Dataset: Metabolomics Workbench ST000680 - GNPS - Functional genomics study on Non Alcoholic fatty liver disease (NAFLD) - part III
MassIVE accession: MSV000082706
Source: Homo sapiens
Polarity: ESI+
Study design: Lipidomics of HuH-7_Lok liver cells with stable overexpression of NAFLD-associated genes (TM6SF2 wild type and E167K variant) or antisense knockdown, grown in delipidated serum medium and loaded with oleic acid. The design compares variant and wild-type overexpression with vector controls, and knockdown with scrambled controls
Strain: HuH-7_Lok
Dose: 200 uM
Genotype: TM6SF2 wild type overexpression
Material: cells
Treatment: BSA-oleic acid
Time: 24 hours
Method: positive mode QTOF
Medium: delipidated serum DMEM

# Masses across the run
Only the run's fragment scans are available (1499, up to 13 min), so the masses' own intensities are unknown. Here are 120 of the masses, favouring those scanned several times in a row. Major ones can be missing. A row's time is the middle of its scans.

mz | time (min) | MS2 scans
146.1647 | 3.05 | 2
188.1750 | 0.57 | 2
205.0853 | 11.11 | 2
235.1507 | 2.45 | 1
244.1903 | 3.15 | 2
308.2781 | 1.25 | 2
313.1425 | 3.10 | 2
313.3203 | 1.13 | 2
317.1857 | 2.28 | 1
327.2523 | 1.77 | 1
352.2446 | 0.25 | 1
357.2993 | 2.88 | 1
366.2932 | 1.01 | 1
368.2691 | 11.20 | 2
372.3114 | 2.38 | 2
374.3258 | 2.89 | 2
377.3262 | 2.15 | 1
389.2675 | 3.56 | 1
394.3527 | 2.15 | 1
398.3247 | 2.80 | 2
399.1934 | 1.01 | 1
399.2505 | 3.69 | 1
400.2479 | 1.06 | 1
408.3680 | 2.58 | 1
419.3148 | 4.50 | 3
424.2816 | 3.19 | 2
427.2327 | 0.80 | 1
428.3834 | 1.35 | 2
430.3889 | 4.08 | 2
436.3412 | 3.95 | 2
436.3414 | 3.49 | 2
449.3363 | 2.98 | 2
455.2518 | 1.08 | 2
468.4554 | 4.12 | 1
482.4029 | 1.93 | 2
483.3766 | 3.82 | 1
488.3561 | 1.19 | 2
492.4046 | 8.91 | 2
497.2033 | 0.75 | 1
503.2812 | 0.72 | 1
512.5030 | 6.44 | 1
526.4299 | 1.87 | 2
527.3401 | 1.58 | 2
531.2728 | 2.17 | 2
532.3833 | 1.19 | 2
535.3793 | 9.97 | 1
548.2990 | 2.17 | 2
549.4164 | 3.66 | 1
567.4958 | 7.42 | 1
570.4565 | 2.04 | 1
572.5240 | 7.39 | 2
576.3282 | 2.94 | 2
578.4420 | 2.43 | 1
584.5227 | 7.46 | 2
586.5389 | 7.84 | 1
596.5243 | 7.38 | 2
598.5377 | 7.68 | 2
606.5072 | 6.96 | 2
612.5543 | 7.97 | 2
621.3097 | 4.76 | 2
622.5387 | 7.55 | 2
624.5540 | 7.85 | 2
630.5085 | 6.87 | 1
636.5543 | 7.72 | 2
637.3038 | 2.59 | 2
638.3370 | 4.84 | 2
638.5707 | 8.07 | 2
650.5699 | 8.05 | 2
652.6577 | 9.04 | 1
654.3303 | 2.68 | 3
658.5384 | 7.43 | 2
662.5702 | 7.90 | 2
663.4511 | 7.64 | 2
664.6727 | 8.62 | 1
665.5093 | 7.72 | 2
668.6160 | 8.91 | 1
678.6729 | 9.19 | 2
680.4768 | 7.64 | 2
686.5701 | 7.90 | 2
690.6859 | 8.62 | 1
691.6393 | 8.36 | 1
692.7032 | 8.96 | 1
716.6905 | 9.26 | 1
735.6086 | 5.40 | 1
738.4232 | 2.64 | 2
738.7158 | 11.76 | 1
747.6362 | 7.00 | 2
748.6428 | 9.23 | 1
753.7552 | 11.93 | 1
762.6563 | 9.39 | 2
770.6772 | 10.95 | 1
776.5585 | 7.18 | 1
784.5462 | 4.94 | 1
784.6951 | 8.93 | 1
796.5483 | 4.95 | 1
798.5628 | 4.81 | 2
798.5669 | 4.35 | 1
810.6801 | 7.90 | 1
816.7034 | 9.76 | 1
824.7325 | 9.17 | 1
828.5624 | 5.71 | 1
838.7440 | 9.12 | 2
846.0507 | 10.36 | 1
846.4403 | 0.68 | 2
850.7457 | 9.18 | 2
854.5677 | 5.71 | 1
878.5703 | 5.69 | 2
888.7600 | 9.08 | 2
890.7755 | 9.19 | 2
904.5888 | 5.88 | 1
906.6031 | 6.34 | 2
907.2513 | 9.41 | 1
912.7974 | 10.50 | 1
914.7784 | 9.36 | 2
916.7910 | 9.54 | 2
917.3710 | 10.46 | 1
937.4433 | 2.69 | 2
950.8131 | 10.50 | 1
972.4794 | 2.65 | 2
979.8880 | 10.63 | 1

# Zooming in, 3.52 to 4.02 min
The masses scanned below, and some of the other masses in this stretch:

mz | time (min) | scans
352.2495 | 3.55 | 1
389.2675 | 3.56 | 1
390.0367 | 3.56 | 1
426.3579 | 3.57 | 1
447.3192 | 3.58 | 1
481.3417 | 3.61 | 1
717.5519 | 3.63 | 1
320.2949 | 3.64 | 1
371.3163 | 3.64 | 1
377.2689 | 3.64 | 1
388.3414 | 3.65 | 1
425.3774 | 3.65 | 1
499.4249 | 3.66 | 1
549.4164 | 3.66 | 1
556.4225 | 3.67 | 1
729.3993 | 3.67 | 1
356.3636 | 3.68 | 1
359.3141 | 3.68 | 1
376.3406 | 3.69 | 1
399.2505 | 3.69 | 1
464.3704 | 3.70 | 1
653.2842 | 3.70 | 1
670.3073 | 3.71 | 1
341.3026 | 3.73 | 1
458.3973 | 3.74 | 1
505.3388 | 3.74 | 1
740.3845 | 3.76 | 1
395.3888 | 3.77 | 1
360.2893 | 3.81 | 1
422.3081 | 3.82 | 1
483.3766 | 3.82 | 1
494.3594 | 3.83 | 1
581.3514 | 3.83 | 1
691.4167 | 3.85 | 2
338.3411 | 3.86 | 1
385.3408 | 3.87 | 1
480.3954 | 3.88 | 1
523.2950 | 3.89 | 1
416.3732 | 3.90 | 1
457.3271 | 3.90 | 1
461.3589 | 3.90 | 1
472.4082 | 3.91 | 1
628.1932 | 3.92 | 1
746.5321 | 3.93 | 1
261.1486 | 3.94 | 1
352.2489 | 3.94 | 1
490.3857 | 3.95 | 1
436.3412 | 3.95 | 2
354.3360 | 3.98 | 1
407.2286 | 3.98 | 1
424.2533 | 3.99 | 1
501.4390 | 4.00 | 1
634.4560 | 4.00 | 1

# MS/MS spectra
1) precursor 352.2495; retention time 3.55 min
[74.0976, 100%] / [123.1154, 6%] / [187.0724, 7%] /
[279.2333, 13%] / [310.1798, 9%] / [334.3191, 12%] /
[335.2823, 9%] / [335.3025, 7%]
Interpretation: Fragments with one fitting formula: 74.0976 C4H12N+. Tentative formulas, best first: C20H34NO4+, score 0.17.

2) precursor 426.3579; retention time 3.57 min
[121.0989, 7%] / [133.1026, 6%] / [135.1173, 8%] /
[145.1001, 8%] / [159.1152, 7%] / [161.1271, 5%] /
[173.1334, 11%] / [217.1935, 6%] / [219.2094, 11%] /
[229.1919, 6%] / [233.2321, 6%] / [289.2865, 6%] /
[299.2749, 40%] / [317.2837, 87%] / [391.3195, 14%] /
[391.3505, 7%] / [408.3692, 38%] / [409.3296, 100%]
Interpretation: Likely formula C25H44O4 ([M+NH4]+, ion C25H48NO4+). Confidence 0.98. Class: Glycerolipids.
Fragment ions:
  135.1173: C10H15+
  145.1001: C11H13+
  173.1334: C13H17+
  217.1935: C16H25+
  219.2094: C16H27+
  289.2865: C21H37+ (C4H11NO4 lost)
  299.2749: C22H35+
  317.2837: C22H37O+
  391.3195: C25H43O3+ (H2O + NH3 lost)
  409.3296: C25H45O4+ (NH3 lost)

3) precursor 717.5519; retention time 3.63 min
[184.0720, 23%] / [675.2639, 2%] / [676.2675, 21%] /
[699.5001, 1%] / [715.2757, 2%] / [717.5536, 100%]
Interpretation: Likely formula C39H77N2O7P ([M+H]+, ion C39H78N2O7P+). Confidence 0.71.
Fragment ions:
  184.0720: C5H15NO4P+
  717.5536: precursor

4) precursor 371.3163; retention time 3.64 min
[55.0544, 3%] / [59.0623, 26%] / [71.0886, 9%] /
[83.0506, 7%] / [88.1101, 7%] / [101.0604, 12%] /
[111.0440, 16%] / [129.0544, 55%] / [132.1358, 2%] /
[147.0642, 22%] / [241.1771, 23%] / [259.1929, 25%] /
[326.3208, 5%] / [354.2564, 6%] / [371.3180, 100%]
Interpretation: Best ion formula, uncertain: C22H43O4+. This ion alone may not settle the call. Confidence 0.55.
Fragment ions:
  55.0544: C4H7+
  101.0604: C5H9O2+
  111.0440: C6H7O2+
  129.0544: C6H9O3+
  147.0642: C6H11O4+
  371.3180: precursor

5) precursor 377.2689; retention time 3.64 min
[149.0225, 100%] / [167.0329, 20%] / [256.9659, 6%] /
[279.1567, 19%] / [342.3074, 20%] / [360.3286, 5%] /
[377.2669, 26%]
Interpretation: Likely formula C23H36O4 ([M+H]+, ion C23H37O4+). Confidence 0.99. Class: Benzene and substituted derivatives.
Fragment ions:
  149.0225: C8H5O3+
  167.0329: C8H7O4+
  279.1567: C16H23O4+ (C7H14 lost)
  377.2669: precursor
Candidates for C23H36O4 [M+H]+, with the chance of each:
  2-O-heptan-2-yl 1-O-octyl benzene-1,2-dicarboxylate, CCCCCCCCOC(=O)c1ccccc1C(=O)OC(C)CCCCC: 0.21
  CCCCCCCCOC(=O)c1ccccc1C(=O)OC(C)CCC(C)C: 0.10
  CCCCCCCCOC(=O)c1ccccc1C(=O)OC(C(C)C)C(C)C: 0.05
  2-pentadecoxycarbonylbenzoic acid, CCCCCCCCCCCCCCCOC(=O)c1ccccc1C(=O)O: 0.05
  something else: 0.59

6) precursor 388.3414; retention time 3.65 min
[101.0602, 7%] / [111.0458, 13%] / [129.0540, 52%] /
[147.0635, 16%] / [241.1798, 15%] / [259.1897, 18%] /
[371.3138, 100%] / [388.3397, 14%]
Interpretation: [M+NH4]+ of C22H42O4, probably Di(2-ethylhexyl) adipate, CCCCC(CC)COC(=O)CCCCC(=O)OCC(CC)CCCC. Confidence 0.85. Class: Fatty Acyls.
Fragment ions:
  101.0602: C5H9O2+
  129.0540: C6H9O3+
  259.1897: C14H27O4+ (piece *OC(=O)CCCCC(=O)OCC(CC)CCCC)
  371.3138: C22H43O4+ (NH3 lost)
  388.3397: precursor
Candidates for C22H42O4 [M+NH4]+, with the chance of each:
  Di(2-ethylhexyl) adipate, CCCCC(CC)COC(=O)CCCCC(=O)OCC(CC)CCCC: 0.85
  Dioctyl adipate, CCCCCCCCOC(=O)CCCCC(=O)OCCCCCCCC: 0.07
  something else: 0.08

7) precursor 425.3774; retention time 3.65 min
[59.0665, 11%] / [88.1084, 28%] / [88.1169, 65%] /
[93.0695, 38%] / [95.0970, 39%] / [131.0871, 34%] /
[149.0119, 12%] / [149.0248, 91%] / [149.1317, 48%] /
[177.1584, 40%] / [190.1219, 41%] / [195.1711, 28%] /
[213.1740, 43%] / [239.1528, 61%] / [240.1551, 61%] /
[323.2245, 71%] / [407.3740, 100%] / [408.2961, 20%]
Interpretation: The ion is C30H49O+. A better scan would help confirm this.

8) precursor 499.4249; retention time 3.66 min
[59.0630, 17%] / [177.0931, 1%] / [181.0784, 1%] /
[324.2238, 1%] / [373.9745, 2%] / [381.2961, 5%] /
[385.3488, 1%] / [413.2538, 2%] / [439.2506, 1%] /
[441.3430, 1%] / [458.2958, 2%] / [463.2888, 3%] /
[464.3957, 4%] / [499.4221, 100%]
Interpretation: Best ion formula, uncertain: C32H55N2O2+. This ion alone may not settle the call.

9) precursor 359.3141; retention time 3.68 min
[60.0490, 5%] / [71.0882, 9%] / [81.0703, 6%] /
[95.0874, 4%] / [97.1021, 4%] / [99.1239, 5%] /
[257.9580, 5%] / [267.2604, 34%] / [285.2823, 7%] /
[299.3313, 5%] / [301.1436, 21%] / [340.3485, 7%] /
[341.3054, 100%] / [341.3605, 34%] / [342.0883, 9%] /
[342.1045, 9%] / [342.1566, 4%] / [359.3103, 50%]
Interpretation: Tentatively the lipid MG 18:0 (C21H42O4, [M+H]+). A better scan would help confirm this. Confidence 0.67.
Fragment ions:
  81.0703: C6H9+
  97.1021: C7H13+
  341.3054: C21H41O3+ (H2O lost)

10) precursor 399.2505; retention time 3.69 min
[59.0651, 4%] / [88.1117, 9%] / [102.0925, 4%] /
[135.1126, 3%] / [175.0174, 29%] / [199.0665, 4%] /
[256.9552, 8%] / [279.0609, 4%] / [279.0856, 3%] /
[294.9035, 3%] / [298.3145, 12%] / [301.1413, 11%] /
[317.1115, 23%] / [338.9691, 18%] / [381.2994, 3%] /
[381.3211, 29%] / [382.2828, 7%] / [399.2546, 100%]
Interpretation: Comes out with scan 5, and together they fit one molecule, C23H36O4, as [M+H]+ there and [M+Na]+ here. From this scan alone: Fragments with one fitting formula: 102.0925 C5H12NO+, 88.1117 C5H14N+.

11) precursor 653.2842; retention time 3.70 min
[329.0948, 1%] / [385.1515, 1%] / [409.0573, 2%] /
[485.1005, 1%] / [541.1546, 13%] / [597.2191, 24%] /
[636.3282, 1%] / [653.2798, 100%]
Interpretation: The ion is best explained as C36H40F3N2O6+.
Fragment ions:
  541.1546: C28H24F3N2O6+ (C8H16 lost)
  597.2191: C32H32F3N2O6+ (C4H8 lost)
  653.2798: precursor

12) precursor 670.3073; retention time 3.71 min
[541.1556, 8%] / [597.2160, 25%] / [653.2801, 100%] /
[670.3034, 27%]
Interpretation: Mass differences fit NH3 to 653.2801. Tentative formulas, best first: C32H48NO14+, score 0.48.

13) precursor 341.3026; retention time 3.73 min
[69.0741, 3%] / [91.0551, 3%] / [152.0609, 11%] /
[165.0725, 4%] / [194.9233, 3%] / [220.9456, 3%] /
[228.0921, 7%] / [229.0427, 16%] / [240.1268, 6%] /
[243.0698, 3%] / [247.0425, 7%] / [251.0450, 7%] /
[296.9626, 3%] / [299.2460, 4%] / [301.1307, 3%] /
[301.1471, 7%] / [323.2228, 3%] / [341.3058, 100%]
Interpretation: Fragments with one fitting formula: 91.0551 C7H7+.

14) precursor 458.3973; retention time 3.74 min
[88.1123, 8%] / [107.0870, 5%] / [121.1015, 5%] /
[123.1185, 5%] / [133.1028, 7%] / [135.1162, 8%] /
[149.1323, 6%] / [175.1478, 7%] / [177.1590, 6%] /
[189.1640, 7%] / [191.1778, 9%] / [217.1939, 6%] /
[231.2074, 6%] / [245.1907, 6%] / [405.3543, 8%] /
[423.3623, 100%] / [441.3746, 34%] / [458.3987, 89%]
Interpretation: The ion is C30H52NO2+. Confidence 0.99.
Fragment ions:
  88.1123: C5H14N+
  121.1015: C9H13+
  135.1162: C10H15+
  149.1323: C11H17+
  175.1478: C13H19+
  189.1640: C14H21+
  191.1778: C14H23+
  217.1939: C16H25+
  245.1907: C17H25O+
  405.3543: C30H45+ (2 H2O + NH3 lost)
  423.3623: C30H47O+ (H2O + NH3 lost)
  441.3746: C30H49O2+ (NH3 lost)
  458.3987: precursor

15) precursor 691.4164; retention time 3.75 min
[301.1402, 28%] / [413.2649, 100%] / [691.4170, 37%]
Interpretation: Best ion formula, uncertain: C40H60NaO8+. A better scan would help confirm this. Confidence 0.82.
Fragment ions:
  301.1402: C16H22NaO4+
  413.2649: C24H38NaO4+
  691.4170: precursor

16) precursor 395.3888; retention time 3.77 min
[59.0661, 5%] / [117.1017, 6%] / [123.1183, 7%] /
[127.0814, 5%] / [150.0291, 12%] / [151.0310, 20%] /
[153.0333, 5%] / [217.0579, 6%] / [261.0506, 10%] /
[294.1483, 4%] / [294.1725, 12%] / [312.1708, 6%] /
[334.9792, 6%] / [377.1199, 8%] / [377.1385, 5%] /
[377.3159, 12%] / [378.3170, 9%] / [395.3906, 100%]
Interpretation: Fragments with one fitting formula: 117.1017 C5H13N2O+.

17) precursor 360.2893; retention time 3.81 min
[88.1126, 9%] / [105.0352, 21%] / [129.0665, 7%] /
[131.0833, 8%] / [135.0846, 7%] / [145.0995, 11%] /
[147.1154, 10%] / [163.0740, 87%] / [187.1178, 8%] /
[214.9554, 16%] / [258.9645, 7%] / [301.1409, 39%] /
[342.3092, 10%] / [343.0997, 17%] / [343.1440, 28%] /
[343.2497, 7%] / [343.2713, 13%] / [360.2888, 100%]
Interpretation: Fragments with one fitting formula: 88.1126 C5H14N+.

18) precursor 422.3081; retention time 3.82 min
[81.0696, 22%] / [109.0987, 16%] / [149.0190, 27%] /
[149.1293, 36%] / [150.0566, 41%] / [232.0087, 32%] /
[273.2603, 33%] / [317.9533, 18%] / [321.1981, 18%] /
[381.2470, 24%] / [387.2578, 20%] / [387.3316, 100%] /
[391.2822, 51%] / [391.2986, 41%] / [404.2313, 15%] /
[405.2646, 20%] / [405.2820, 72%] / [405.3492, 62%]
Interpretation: Mass differences fit NH3 to 405.2820. Fragments with one fitting formula: 81.0696 C6H9+.

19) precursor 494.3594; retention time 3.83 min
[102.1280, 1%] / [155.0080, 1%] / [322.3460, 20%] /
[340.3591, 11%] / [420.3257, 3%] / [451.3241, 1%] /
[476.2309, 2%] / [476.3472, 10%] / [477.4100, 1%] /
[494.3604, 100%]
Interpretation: [M+H]+ of LPE O-20:1, C25H52NO6P. Confidence 0.91.
Fragment ions:
  102.1280: C6H16N+
  322.3460: C22H44N+ (C3H9O6P lost)
  340.3591: C22H46NO+ (C3H7O5P lost)
  420.3257: C22H47NO4P+ (C3H6O2 lost)
  476.3472: C25H51NO5P+ (H2O lost)
  494.3604: precursor

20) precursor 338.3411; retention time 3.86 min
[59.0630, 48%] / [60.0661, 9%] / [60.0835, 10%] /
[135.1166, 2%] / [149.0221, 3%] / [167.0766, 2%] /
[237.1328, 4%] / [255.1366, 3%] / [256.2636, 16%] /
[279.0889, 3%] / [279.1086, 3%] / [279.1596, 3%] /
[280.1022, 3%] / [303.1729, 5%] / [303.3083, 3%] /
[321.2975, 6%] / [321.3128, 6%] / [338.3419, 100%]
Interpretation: The ion is C22H44NO+. A better scan would help confirm this.

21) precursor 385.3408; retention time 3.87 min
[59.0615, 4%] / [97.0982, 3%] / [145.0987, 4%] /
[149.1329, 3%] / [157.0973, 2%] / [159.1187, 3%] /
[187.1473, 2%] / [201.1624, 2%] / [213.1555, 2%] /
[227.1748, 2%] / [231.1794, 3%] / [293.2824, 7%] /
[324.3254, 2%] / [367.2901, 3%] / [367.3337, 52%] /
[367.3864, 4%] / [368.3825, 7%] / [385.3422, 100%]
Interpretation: Best ion formula, uncertain: C22H45N2O3+. Confidence 0.80.
Fragment ions:
  59.0615: C2H7N2+
  149.1329: C11H17+
  157.0973: C7H13N2O2+
  187.1473: C14H19+
  201.1624: C15H21+
  227.1748: C12H23N2O2+ (C10H22O lost)
  293.2824: C20H37O+ (C2H8N2O2 lost)
  324.3254: C21H42NO+ (CH3NO2 lost)
  367.3337: C22H43N2O2+ (H2O lost)
  385.3422: precursor

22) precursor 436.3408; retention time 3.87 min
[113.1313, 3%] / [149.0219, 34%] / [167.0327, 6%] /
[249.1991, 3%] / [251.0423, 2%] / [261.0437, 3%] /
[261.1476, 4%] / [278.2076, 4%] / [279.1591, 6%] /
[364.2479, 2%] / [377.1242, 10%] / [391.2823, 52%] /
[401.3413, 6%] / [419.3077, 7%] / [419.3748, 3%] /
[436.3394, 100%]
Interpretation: Likely formula C26H42O4 ([M+NH4]+, ion C26H46NO4+). Confidence 0.88. Class: Benzene and substituted derivatives. A better scan would help confirm this.
Fragment ions:
  113.1313: C8H17+
  149.0219: C8H5O3+
  167.0327: C8H7O4+
  279.1591: C16H23O4+ (C10H23N lost)
  364.2479: C21H34NO4+ (C5H12 lost)
  391.2823: C24H39O4+ (C2H7N lost)
  436.3394: precursor

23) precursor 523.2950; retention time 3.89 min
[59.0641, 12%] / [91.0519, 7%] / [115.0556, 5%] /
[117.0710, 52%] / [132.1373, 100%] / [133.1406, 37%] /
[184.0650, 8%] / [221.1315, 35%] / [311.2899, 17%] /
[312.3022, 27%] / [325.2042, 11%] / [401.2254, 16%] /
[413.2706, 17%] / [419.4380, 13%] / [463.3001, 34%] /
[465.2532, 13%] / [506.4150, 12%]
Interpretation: Fragments with one fitting formula: 132.1373 C7H18NO+, 117.0710 C9H9+.

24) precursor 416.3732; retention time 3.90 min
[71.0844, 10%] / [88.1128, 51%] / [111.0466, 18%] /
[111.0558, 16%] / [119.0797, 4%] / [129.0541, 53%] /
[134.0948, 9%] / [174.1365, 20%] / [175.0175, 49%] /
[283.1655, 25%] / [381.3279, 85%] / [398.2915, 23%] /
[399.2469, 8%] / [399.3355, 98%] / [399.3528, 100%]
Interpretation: Best ion formula, uncertain: C24H50NO4+.

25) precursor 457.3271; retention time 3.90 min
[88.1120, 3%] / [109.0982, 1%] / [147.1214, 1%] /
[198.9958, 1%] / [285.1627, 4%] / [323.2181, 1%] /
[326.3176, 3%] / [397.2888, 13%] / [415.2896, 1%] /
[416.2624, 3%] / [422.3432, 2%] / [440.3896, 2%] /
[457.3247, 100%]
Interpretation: The ion is C27H46NaO4+. This ion alone may not settle the call.

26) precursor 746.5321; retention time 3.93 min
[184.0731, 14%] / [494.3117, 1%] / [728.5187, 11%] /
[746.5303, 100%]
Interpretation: Probably PC 32:2;O, C40H76NO9P, as [M+H]+. Confidence 0.73.
Fragment ions:
  184.0731: C5H15NO4P+
  728.5187: C40H75NO8P+ (H2O lost)
  746.5303: precursor

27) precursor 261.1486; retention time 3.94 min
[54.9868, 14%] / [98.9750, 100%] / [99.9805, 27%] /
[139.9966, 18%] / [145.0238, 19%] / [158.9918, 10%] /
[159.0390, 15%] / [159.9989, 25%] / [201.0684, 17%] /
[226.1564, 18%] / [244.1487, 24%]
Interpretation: Best ion formula, uncertain: C16H21O3+. A better scan would help confirm this.

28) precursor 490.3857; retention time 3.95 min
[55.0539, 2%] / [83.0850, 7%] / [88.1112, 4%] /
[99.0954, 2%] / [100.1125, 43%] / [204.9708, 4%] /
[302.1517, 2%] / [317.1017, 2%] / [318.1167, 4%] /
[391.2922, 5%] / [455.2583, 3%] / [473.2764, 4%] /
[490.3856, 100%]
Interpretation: Best ion formula, uncertain: C30H52NO4+. A better scan would help confirm this. Confidence 0.81.
Fragment ions:
  55.0539: C4H7+
  83.0850: C6H11+
  88.1112: C5H14N+
  100.1125: C6H14N+
  490.3856: precursor
Candidates, with the chance of each:
  Hederagenin, CC1(C)CCC2(C(=O)O)CCC3(C)C(=CCC4C5(C)CCC(O)C(C)(CO)C5CCC43C)C2C1 as [M+NH4]+: 0.16
  CCOC(=O)C1CCC2C3CCC4CC(O)C(OCC)CC4(C)C3C(NC3CCCCC3)CC12C as [M+H]+: 0.03
  something else: 0.81

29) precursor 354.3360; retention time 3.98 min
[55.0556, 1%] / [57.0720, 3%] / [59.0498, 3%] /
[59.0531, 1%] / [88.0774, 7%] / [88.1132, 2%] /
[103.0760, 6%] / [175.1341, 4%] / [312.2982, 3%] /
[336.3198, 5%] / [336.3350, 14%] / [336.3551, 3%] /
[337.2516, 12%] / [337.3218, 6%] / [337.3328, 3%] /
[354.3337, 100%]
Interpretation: Fragments with one fitting formula: 103.0760 C5H11O2+, 88.1132 C5H14N+, 59.0498 C3H7O+.

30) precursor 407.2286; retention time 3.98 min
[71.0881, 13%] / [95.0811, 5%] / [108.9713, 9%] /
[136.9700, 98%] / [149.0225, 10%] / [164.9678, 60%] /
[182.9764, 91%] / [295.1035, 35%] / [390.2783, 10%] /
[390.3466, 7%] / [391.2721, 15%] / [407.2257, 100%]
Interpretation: Likely formula C20H38O4S2 ([M+H]+, ion C20H39O4S2+). Confidence 0.93.
Fragment ions:
  164.9678: C4H5O3S2+
  182.9764: C4H7O4S2+
  295.1035: C12H23O4S2+ (C8H16 lost)
  407.2257: precursor
Candidates for C20H38O4S2 [M+H]+, with the chance of each:
  CCCCC(CC)COC(=O)CSSCC(=O)OCC(CC)CCCC: 0.36
  CCCCC(C)CCOC(=O)CSSCC(=O)OCCC(C)CCCC: 0.05
  CC(C)CCC(C)COC(=O)CSSCC(=O)OCC(C)CCC(C)C: 0.05
  octyl 2-[(2-octoxy-2-oxoethyl)disulfanyl]acetate, CCCCCCCCOC(=O)CSSCC(=O)OCCCCCCCC: 0.04
  CCCC(C)C(C)COC(=O)CSSCC(=O)OCC(C)C(C)CCC: 0.04
  something else: 0.46

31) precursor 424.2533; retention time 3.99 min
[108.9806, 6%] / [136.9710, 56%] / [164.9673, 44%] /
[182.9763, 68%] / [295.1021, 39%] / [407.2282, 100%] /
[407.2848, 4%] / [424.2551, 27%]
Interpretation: Appears at about the same time as scan 30, and together they fit one molecule, C20H38O4S2, as [M+H]+ there and [M+NH4]+ here. The ion is then C20H42NO4S2+.
Fragment ions:
  164.9673: C4H5O3S2+
  295.1021: C12H23O4S2+ (C8H19N lost)
  407.2282: C20H39O4S2+ (NH3 lost)
  424.2551: precursor

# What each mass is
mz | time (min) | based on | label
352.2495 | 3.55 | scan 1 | unknown
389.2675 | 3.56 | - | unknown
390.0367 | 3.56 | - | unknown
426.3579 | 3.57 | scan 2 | probably C25H44O4 [M+NH4]+
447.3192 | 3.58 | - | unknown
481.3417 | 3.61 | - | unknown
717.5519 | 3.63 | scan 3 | probably C39H77N2O7P [M+H]+
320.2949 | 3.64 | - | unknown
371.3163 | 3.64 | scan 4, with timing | probably [M+H]+ of the molecule that gives 388.3414 (likely Di(2-ethylhexyl) adipate), usually a lab contaminant
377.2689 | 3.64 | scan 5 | probably C23H36O4 [M+H]+
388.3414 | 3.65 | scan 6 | likely Di(2-ethylhexyl) adipate, C22H42O4 [M+NH4]+, usually a lab contaminant
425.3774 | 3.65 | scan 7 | probably C30H49O+
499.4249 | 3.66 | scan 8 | tentatively C32H55N2O2+
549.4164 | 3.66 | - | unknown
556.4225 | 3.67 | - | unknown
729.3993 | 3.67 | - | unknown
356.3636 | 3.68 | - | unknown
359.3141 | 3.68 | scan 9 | tentatively MG 18:0, C21H42O4 [M+H]+
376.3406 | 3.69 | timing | probably [M+NH4]+ of the molecule that gives 359.3141 (tentatively MG 18:0)
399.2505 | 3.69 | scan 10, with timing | probably [M+Na]+ of the molecule that gives 377.2689 (C23H36O4)
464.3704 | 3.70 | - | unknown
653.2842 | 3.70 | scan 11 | C36H40F3N2O6+
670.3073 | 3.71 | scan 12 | unknown
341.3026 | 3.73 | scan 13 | unknown
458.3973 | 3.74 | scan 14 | C30H52NO2+
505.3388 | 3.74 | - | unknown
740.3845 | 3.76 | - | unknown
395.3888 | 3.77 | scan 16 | unknown
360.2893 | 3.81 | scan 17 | unknown
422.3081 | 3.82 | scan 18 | unknown
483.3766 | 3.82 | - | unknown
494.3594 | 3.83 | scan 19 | LPE O-20:1, C25H52NO6P [M+H]+
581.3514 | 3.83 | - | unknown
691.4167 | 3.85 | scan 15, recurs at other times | tentatively C40H60NaO8+ (perhaps background, or a peak's tail)
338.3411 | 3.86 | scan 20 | probably C22H44NO+
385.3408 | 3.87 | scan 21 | tentatively C22H45N2O3+
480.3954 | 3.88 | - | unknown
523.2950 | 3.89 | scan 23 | unknown
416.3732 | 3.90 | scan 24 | tentatively C24H50NO4+
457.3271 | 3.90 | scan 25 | probably C27H46NaO4+
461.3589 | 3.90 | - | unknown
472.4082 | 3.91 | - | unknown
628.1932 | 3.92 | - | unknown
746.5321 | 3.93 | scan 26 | likely PC 32:2;O, C40H76NO9P [M+H]+
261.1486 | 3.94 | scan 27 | tentatively C16H21O3+
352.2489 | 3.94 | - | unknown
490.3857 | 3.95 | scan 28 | tentatively C30H52NO4+
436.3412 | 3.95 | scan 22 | probably C26H42O4 [M+NH4]+
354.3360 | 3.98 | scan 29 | unknown
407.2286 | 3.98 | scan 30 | probably C20H38O4S2 [M+H]+
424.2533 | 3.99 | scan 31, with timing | probably [M+NH4]+ of the molecule that gives 407.2286 (C20H38O4S2)
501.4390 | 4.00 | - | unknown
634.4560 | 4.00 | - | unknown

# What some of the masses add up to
- At 3.64 min, 2 masses probably come from one molecule, C23H36O4: 377.2689 [M+H]+ and 399.2505 [M+Na]+.
- At 3.65 min, 2 masses probably come from one molecule, likely Di(2-ethylhexyl) adipate (C22H42O4), usually a lab contaminant: 388.3414 [M+NH4]+ and 371.3163 [M+H]+.
- At 3.68 min, 2 masses probably come from one molecule, tentatively MG 18:0 (C21H42O4): 359.3141 [M+H]+ and 376.3406 [M+NH4]+.
- At 3.98 min, 2 masses probably come from one molecule, C20H38O4S2: 407.2286 [M+H]+ and 424.2533 [M+NH4]+.